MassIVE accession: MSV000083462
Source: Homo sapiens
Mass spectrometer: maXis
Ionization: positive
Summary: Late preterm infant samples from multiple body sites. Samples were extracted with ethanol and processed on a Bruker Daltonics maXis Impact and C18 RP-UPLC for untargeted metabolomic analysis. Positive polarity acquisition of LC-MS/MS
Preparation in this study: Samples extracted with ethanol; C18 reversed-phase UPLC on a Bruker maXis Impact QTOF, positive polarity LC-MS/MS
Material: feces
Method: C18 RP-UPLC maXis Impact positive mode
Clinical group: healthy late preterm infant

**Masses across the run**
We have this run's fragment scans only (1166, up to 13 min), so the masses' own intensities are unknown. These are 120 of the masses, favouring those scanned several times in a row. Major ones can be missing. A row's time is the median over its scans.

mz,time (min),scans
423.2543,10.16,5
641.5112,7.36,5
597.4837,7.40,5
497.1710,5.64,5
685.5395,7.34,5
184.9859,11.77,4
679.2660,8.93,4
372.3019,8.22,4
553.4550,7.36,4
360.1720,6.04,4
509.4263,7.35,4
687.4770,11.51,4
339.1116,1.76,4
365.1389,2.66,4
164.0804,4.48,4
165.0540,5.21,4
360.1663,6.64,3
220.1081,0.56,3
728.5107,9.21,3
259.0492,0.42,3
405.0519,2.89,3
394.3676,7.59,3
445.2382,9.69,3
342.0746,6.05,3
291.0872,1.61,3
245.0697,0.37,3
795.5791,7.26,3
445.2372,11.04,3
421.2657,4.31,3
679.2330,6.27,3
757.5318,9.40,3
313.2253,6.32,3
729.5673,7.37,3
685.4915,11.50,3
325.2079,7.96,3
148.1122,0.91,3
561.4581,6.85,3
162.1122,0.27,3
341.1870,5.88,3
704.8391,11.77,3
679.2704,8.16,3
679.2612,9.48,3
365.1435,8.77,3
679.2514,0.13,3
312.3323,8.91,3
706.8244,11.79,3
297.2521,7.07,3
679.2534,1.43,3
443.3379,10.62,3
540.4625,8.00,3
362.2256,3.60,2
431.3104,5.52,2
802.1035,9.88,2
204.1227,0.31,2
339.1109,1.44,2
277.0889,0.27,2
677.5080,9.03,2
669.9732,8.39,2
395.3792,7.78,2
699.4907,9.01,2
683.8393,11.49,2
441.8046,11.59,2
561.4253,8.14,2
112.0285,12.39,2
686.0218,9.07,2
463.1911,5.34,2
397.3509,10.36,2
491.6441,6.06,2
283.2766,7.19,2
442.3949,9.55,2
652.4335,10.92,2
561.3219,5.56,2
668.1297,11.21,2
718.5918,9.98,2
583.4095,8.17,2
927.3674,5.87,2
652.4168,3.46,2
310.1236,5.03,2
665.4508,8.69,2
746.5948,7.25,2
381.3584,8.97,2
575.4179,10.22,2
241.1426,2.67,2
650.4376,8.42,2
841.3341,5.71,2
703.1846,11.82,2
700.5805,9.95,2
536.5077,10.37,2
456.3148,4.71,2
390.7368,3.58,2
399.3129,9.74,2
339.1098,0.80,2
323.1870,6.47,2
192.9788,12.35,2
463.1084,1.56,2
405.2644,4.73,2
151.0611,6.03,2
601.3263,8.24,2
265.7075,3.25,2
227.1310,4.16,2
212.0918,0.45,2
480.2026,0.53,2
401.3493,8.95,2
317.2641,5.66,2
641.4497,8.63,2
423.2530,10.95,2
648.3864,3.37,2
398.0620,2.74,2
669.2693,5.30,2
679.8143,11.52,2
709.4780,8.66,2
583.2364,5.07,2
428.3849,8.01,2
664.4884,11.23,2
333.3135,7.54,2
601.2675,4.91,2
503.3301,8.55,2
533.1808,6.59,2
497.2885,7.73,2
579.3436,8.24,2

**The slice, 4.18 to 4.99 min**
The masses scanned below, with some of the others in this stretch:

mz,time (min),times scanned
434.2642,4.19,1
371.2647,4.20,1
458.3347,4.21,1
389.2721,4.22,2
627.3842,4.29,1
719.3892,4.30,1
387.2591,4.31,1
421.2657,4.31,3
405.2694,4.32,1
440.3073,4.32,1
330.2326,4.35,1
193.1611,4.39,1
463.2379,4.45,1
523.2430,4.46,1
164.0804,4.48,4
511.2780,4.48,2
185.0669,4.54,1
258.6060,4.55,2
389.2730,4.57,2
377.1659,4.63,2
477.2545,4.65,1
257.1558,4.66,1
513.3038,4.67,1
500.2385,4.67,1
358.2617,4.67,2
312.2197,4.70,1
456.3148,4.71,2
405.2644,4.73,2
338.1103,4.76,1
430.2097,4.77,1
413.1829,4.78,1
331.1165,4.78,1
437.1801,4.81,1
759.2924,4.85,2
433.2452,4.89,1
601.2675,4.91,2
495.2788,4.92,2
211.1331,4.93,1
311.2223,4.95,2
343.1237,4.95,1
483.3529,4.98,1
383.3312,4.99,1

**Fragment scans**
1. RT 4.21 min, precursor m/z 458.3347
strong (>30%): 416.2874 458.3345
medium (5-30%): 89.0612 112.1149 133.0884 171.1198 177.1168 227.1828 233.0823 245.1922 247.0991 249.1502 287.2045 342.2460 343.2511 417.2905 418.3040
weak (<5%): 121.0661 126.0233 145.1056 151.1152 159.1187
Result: Losses from the precursor: C3H6 to 416.2874. Small ions: 89.0612 C4H9O2+. Often a marker: 89.0612 (polyethylene glycol unit); isomers are possible. No confident formula. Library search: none.

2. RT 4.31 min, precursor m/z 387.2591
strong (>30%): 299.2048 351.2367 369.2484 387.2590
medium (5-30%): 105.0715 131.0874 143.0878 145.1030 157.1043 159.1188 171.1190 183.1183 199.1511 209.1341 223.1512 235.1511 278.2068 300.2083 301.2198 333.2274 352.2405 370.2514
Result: Best ion formula, uncertain: C24H35O4+. Estimated probability 0.76.
Peak formulas, by exact mass:
- m/z 105.0715 C8H9+
- m/z 131.0874 C10H11+
- m/z 143.0878 C11H11+
- m/z 145.1030 C11H13+
- m/z 159.1188 C12H15+
- m/z 171.1190 C13H15+
- m/z 183.1183 C14H15+
- m/z 199.1511 C15H19+
- m/z 209.1341 C16H17+
- m/z 223.1512 C17H19+
- m/z 299.2048 C20H27O2+ (loss of C4H8O2)
- m/z 301.2198 C20H29O2+ (loss of C4H6O2)
- m/z 351.2367 C24H31O2+ (loss of 2 H2O)
- m/z 387.2590 precursor

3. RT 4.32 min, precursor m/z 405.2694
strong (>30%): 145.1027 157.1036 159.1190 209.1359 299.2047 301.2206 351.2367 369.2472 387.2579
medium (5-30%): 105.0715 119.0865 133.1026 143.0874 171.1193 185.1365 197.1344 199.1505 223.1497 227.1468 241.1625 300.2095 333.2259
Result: Best ion formula, uncertain: C24H37O5+. Estimated probability 0.78. Likely class: Steroids and steroid derivatives.
Peak formulas, by exact mass:
- m/z 105.0715 C8H9+
- m/z 119.0865 C9H11+
- m/z 133.1026 C10H13+
- m/z 143.0874 C11H11+
- m/z 145.1027 C11H13+
- m/z 157.1036 C12H13+
- m/z 159.1190 C12H15+
- m/z 171.1193 C13H15+
- m/z 197.1344 C15H17+
- m/z 199.1505 C15H19+
- m/z 299.2047 C20H27O2+
- m/z 301.2206 C20H29O2+
- m/z 333.2259 C24H29O+
- m/z 351.2367 C24H31O2+ (loss of 3 H2O)
- m/z 369.2472 C24H33O3+ (loss of 2 H2O)
- m/z 387.2579 C24H35O4+ (loss of H2O)

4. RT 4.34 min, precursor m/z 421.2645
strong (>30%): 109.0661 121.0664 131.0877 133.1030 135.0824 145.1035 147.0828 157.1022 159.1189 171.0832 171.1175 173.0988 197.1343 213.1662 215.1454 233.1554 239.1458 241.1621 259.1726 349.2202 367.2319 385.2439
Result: Losses from the precursor: 2 H2O to 385.2439, 3 H2O to 367.2319. Formula candidates: C21H41O6S+ 0.12. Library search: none.

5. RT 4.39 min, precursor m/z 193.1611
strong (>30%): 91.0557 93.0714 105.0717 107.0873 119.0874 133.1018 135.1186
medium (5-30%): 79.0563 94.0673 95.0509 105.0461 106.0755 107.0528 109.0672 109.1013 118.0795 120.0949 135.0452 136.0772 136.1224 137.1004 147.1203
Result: Composition C13H21O+; not identified further. Estimated probability 0.99.
Peak formulas, by exact mass:
- m/z 79.0563 C6H7+
- m/z 91.0557 C7H7+
- m/z 93.0714 C7H9+
- m/z 95.0509 C6H7O+ (loss of C7H14)
- m/z 105.0717 C8H9+ (loss of C5H12O)
- m/z 107.0873 C8H11+ (loss of C5H10O)
- m/z 109.1013 C8H13+ (loss of C5H8O)
- m/z 119.0874 C9H11+ (loss of C4H10O)
- m/z 133.1018 C10H13+ (loss of C3H8O)
- m/z 135.1186 C10H15+ (loss of C3H6O)

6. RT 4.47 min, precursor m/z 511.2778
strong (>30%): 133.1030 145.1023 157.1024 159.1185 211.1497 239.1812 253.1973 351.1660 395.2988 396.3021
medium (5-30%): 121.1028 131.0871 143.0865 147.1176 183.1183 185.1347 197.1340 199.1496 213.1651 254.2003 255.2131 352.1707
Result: Likely formula C27H42O7S ([M+H]+, ion C27H43O7S+). Estimated probability 0.75. Likely class: Steroids and steroid derivatives.
Peak formulas, by exact mass:
- m/z 121.1028 C9H13+
- m/z 131.0871 C10H11+
- m/z 133.1030 C10H13+
- m/z 143.0865 C11H11+
- m/z 145.1023 C11H13+
- m/z 147.1176 C11H15+
- m/z 157.1024 C12H13+
- m/z 159.1185 C12H15+
- m/z 183.1183 C14H15+
- m/z 197.1340 C15H17+
- m/z 199.1496 C15H19+
- m/z 211.1497 C16H19+
- m/z 213.1651 C16H21+
- m/z 351.1660 C19H27O4S+
- m/z 395.2988 C24H43O2S+

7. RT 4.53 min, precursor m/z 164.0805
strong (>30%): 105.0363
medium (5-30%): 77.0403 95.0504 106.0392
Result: Composition C10H11O2+; not identified further. What was isolated is the M+1 isotope of that ion.

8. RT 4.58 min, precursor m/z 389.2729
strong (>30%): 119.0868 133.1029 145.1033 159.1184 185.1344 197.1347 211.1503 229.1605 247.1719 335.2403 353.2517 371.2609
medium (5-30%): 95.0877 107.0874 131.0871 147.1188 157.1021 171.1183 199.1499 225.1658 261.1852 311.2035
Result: Likely formula C24H40O6 ([M+H-2H2O]+, ion C24H37O4+). Estimated probability 0.82. Likely class: Steroids and steroid derivatives.
Peak formulas, by exact mass:
- m/z 95.0877 C7H11+
- m/z 107.0874 C8H11+
- m/z 119.0868 C9H11+
- m/z 131.0871 C10H11+
- m/z 133.1029 C10H13+
- m/z 145.1033 C11H13+
- m/z 147.1188 C11H15+
- m/z 157.1021 C12H13+
- m/z 159.1184 C12H15+
- m/z 171.1183 C13H15+
- m/z 185.1344 C14H17+
- m/z 197.1347 C15H17+
- m/z 199.1499 C15H19+
- m/z 211.1503 C16H19+
- m/z 225.1658 C17H21+
- m/z 229.1605 C16H21O+
- m/z 247.1719 C16H23O2+
- m/z 261.1852 C17H25O2+
- m/z 311.2035 C21H27O2+
- m/z 335.2403 C24H31O+ (loss of 3 H2O)
- m/z 353.2517 C24H33O2+ (loss of 2 H2O)
- m/z 371.2609 C24H35O3+ (loss of H2O)
Possible structures (probability):
- 3beta,7alpha,12alpha-Trihydroxychol-5-en-24-oic Acid, CC(CCC(=O)O)C1CCC2C3C(O)C=C4CC(O)CCC4(C)C3CC(O)C12C as [M+H-H2O]+ 0.11
- CC(CCC(=O)O)C1CCC2C3C(O)C(O)C4CC(O)CCC4(C)C3CC(O)C12C as [M+H-2H2O]+ 0.05
- CC(CCC(=O)O)C1CCC2C3C(=O)C(O)C4CC(O)CCC4(C)C3CCC12C as [M+H-H2O]+ 0.04
- not listed 0.80

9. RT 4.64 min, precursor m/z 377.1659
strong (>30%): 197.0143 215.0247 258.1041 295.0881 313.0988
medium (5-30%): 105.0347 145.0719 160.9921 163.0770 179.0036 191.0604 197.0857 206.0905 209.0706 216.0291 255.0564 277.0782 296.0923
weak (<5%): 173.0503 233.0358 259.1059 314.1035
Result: Formula candidates: C18H25N4O3S+ 0.13. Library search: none.

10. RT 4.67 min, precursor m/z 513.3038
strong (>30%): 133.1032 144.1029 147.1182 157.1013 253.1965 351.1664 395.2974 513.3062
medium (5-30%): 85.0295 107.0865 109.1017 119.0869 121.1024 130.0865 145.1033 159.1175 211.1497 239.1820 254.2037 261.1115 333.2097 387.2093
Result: Small ions: 121.1024 C9H13+, 107.0865 C8H11+, 85.0295 C4H5O2+. Formula candidates: C22H45N2O11+ 0.12. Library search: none.

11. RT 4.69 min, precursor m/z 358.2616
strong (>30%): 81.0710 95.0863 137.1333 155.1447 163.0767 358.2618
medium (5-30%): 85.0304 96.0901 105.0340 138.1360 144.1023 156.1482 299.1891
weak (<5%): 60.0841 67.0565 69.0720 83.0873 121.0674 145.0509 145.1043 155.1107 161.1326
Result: Likely formula C19H35NO5 ([M+H]+, ion C19H36NO5+). Estimated probability 0.79.
Peak formulas, by exact mass:
- m/z 81.0710 C6H9+
- m/z 85.0304 C4H5O2+
- m/z 95.0863 C7H11+
- m/z 105.0340 C7H5O+
- m/z 137.1333 C10H17+
- m/z 144.1023 C7H14NO2+
- m/z 145.0509 C6H9O4+
- m/z 155.1447 C10H19O+
- m/z 163.0767 C10H11O2+
- m/z 299.1891 C16H27O5+ (loss of C3H9N)
- m/z 358.2618 precursor

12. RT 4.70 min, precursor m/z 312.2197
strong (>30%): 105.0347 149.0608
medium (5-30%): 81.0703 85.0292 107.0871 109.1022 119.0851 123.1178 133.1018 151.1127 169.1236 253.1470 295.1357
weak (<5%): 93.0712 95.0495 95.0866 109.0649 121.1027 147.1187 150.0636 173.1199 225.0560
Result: Composition C17H30NO4+; not identified further. Estimated probability 0.98.
Peak formulas, by exact mass:
- m/z 81.0703 C6H9+
- m/z 85.0292 C4H5O2+
- m/z 93.0712 C7H9+
- m/z 95.0495 C6H7O+
- m/z 95.0866 C7H11+
- m/z 105.0347 C7H5O+
- m/z 107.0871 C8H11+
- m/z 109.1022 C8H13+
- m/z 119.0851 C9H11+
- m/z 123.1178 C9H15+
- m/z 133.1018 C10H13+
- m/z 147.1187 C11H15+
- m/z 149.0608 C9H9O2+
- m/z 151.1127 C10H15O+
- m/z 169.1236 C10H17O2+
- m/z 253.1470 C14H21O4+ (loss of C3H9N)

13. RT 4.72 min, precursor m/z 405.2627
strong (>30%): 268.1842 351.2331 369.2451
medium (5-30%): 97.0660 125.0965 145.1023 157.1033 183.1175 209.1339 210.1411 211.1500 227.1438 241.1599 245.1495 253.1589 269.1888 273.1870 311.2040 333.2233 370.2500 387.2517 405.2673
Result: Likely formula C24H36O5 ([M+H]+, ion C24H37O5+). Estimated probability 0.81. Likely class: Steroids and steroid derivatives. This scan alone may not settle the call.
Peak formulas, by exact mass:
- m/z 97.0660 C6H9O+
- m/z 125.0965 C8H13O+
- m/z 145.1023 C11H13+
- m/z 157.1033 C12H13+
- m/z 183.1175 C14H15+
- m/z 209.1339 C16H17+
- m/z 211.1500 C16H19+
- m/z 227.1438 C16H19O+
- m/z 241.1599 C17H21O+
- m/z 273.1870 C18H25O2+
- m/z 311.2040 C21H27O2+
- m/z 333.2233 C24H29O+
- m/z 351.2331 C24H31O2+ (loss of 3 H2O)
- m/z 369.2451 C24H33O3+ (loss of 2 H2O)
- m/z 387.2517 C24H35O4+ (loss of H2O)
- m/z 405.2673 precursor
Possible structures for C24H36O5 [M+H]+ (probability):
- 7alpha,12alpha-dihydroxy-3-oxochol-4-en-24-oate, CC(CCC(=O)O)C1CCC2C3C(O)CC4=CC(=O)CCC4(C)C3CC(O)C12C 0.36
- 3alpha,12alpha-Dihydroxy-6-oxo-5beta-chol-7-en-24-oic Acid, CC(CCC(=O)O)C1CCC2C3=CC(=O)C4CC(O)CCC4(C)C3CC(O)C21C 0.13
- not listed 0.51

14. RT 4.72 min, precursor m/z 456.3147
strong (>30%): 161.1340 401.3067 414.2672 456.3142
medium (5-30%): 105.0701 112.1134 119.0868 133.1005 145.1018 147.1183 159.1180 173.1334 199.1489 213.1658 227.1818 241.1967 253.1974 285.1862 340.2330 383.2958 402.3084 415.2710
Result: Losses from the precursor: C3H6 to 414.2672. Formula candidates: C28H42NO4+ 0.57. If right, neutral C28H41NO4, [M+H]+. If C28H42NO4+: assigned product ions: 414.2672 C25H36NO4+, 401.3067 C26H41O3+, 383.2958 C26H39O2+, 285.1862 C19H25O2+, 253.1974 C19H25+, 241.1967 C18H25+, 227.1818 C17H23+, 213.1658 C16H21+, 199.1489 C15H19+, 173.1334 C13H17+, 161.1340 C12H17+, 159.1180 C12H15+, 147.1183 C11H15+, 145.1018 C11H13+, 133.1005 C10H13+, 119.0868 C9H11+, 112.1134 C7H14N+, 105.0701 C8H9+. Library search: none.

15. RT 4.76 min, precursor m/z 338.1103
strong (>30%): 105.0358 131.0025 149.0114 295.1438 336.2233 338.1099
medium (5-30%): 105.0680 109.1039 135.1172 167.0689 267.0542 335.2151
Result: Best ion formula, uncertain: C18H18NaO5+. What was isolated is the M+1 isotope of that ion.

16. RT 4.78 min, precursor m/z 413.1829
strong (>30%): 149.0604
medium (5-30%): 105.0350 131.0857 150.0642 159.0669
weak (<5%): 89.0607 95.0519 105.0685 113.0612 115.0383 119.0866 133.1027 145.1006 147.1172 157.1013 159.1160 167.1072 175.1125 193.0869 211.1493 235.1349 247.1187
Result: Best ion formula, uncertain: C20H29O9+. Estimated probability 0.66.
Peak formulas, by exact mass:
- m/z 105.0350 C7H5O+
- m/z 113.0612 C6H9O2+
- m/z 131.0857 C10H11+
- m/z 133.1027 C10H13+
- m/z 149.0604 C9H9O2+
- m/z 159.0669 C7H11O4+
- m/z 175.1125 C12H15O+
- m/z 193.0869 C11H13O3+

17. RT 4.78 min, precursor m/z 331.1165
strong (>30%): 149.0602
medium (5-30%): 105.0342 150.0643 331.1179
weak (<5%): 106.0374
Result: Likely formula C16H20O6 ([M+Na]+, ion C16H20NaO6+). Estimated probability 0.84.
Peak formulas, by exact mass:
- m/z 105.0342 C7H5O+
- m/z 149.0602 C9H9O2+
- m/z 331.1179 precursor
Possible structures for C16H20O6 [M+Na]+ (probability):
- 2-[2-(2-prop-2-enoyloxyethoxy)ethoxy]ethyl benzoate, C=CC(=O)OCCOCCOCCOC(=O)c1ccccc1 0.09
- CCOC(=O)CC1(C2(c3ccccc3)OCCO2)OCCO1 0.08
- not listed 0.83

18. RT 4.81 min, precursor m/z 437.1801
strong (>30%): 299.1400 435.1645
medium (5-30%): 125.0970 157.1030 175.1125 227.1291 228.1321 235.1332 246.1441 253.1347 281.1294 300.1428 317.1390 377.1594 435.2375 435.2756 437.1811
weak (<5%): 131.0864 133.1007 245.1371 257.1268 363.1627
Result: Best ion formula, uncertain: C20H30NaO9+. This scan alone may not settle the call.

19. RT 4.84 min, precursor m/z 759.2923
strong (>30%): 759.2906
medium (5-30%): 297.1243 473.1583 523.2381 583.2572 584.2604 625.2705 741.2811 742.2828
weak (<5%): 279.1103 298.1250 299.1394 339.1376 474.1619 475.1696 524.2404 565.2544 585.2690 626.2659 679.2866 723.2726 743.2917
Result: Likely formula C39H42N4O12 ([M+H]+, ion C39H43N4O12+). Estimated probability 0.78. Likely class: Tetrapyrroles and derivatives.
Peak formulas, by exact mass:
- m/z 297.1243 C17H17N2O3+
- m/z 583.2572 C33H35N4O6+
- m/z 723.2726 C39H39N4O10+ (loss of 2 H2O)
- m/z 741.2811 C39H41N4O11+ (loss of H2O)
- m/z 759.2906 precursor

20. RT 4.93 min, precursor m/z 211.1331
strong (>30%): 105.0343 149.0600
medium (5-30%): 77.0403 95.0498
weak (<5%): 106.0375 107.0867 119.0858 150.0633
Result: Likely formula C12H18O3 ([M+H]+, ion C12H19O3+). This scan alone may not settle the call. Estimated probability 0.71.
Peak formulas, by exact mass:
- m/z 77.0403 C6H5+
- m/z 95.0498 C6H7O+
- m/z 105.0343 C7H5O+
- m/z 149.0600 C9H9O2+

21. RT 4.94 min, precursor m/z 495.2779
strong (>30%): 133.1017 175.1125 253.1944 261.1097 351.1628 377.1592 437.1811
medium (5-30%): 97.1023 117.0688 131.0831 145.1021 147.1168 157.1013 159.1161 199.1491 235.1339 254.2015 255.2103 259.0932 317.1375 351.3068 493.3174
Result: Small ions: 97.1023 C7H13+. No confident formula. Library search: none.

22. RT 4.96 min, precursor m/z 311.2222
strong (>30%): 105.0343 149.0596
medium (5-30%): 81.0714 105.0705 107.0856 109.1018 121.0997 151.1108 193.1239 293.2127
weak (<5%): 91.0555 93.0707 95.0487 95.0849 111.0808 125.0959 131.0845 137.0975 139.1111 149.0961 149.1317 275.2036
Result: Likely formula C18H30O4 ([M+H]+, ion C18H31O4+). Estimated probability 0.85.
Peak formulas, by exact mass:
- m/z 81.0714 C6H9+
- m/z 93.0707 C7H9+
- m/z 95.0487 C6H7O+
- m/z 95.0849 C7H11+
- m/z 105.0343 C7H5O+
- m/z 105.0705 C8H9+
- m/z 107.0856 C8H11+
- m/z 109.1018 C8H13+
- m/z 111.0808 C7H11O+
- m/z 125.0959 C8H13O+
- m/z 131.0845 C10H11+
- m/z 137.0975 C9H13O+
- m/z 149.0596 C9H9O2+
- m/z 149.0961 C10H13O+
- m/z 149.1317 C11H17+
- m/z 151.1108 C10H15O+
- m/z 193.1239 C12H17O2+
- m/z 275.2036 C18H27O2+ (loss of 2 H2O)
- m/z 293.2127 C18H29O3+ (loss of H2O)

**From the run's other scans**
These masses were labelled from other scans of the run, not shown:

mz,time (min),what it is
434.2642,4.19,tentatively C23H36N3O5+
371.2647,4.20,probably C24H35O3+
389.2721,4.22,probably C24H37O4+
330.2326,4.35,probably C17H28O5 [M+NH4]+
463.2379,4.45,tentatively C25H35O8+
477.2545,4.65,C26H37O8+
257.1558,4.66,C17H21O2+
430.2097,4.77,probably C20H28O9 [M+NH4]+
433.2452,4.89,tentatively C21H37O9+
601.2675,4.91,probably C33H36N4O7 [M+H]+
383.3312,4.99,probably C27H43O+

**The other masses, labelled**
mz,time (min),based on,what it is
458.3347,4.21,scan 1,not assigned
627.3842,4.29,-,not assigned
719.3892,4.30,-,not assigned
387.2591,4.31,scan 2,tentatively C24H35O4+
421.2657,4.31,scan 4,not assigned
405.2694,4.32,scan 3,tentatively C24H37O5+
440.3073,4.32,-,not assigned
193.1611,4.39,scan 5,C13H21O+
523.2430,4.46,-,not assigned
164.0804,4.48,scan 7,perhaps an isotope peak of C10H11O2+
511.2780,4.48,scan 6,probably C27H42O7S [M+H]+
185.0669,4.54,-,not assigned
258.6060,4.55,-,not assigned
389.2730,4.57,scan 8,probably C24H40O6 [M+H-2H2O]+
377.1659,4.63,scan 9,not assigned
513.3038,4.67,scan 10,not assigned
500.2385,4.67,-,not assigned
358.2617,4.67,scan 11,probably C19H35NO5 [M+H]+
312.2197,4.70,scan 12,C17H30NO4+
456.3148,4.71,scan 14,not assigned
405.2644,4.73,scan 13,probably C24H36O5 [M+H]+
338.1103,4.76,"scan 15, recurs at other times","perhaps an isotope peak of C18H18NaO5+ (perhaps background, or a peak's tail)"
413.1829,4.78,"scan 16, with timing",probably [M+H]+ of the molecule that gives 430.2097 (C20H28O9)
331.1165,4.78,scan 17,probably C16H20O6 [M+Na]+
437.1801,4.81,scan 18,tentatively C20H30NaO9+
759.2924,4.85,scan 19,probably C39H42N4O12 [M+H]+
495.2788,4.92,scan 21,not assigned
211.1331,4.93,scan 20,probably C12H18O3 [M+H]+
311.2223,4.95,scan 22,probably C18H30O4 [M+H]+
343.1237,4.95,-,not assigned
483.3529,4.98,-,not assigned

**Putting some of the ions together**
- At 4.77 min, 2 masses probably come from one molecule, C20H28O9: 430.2097 [M+NH4]+ and 413.1829 [M+H]+.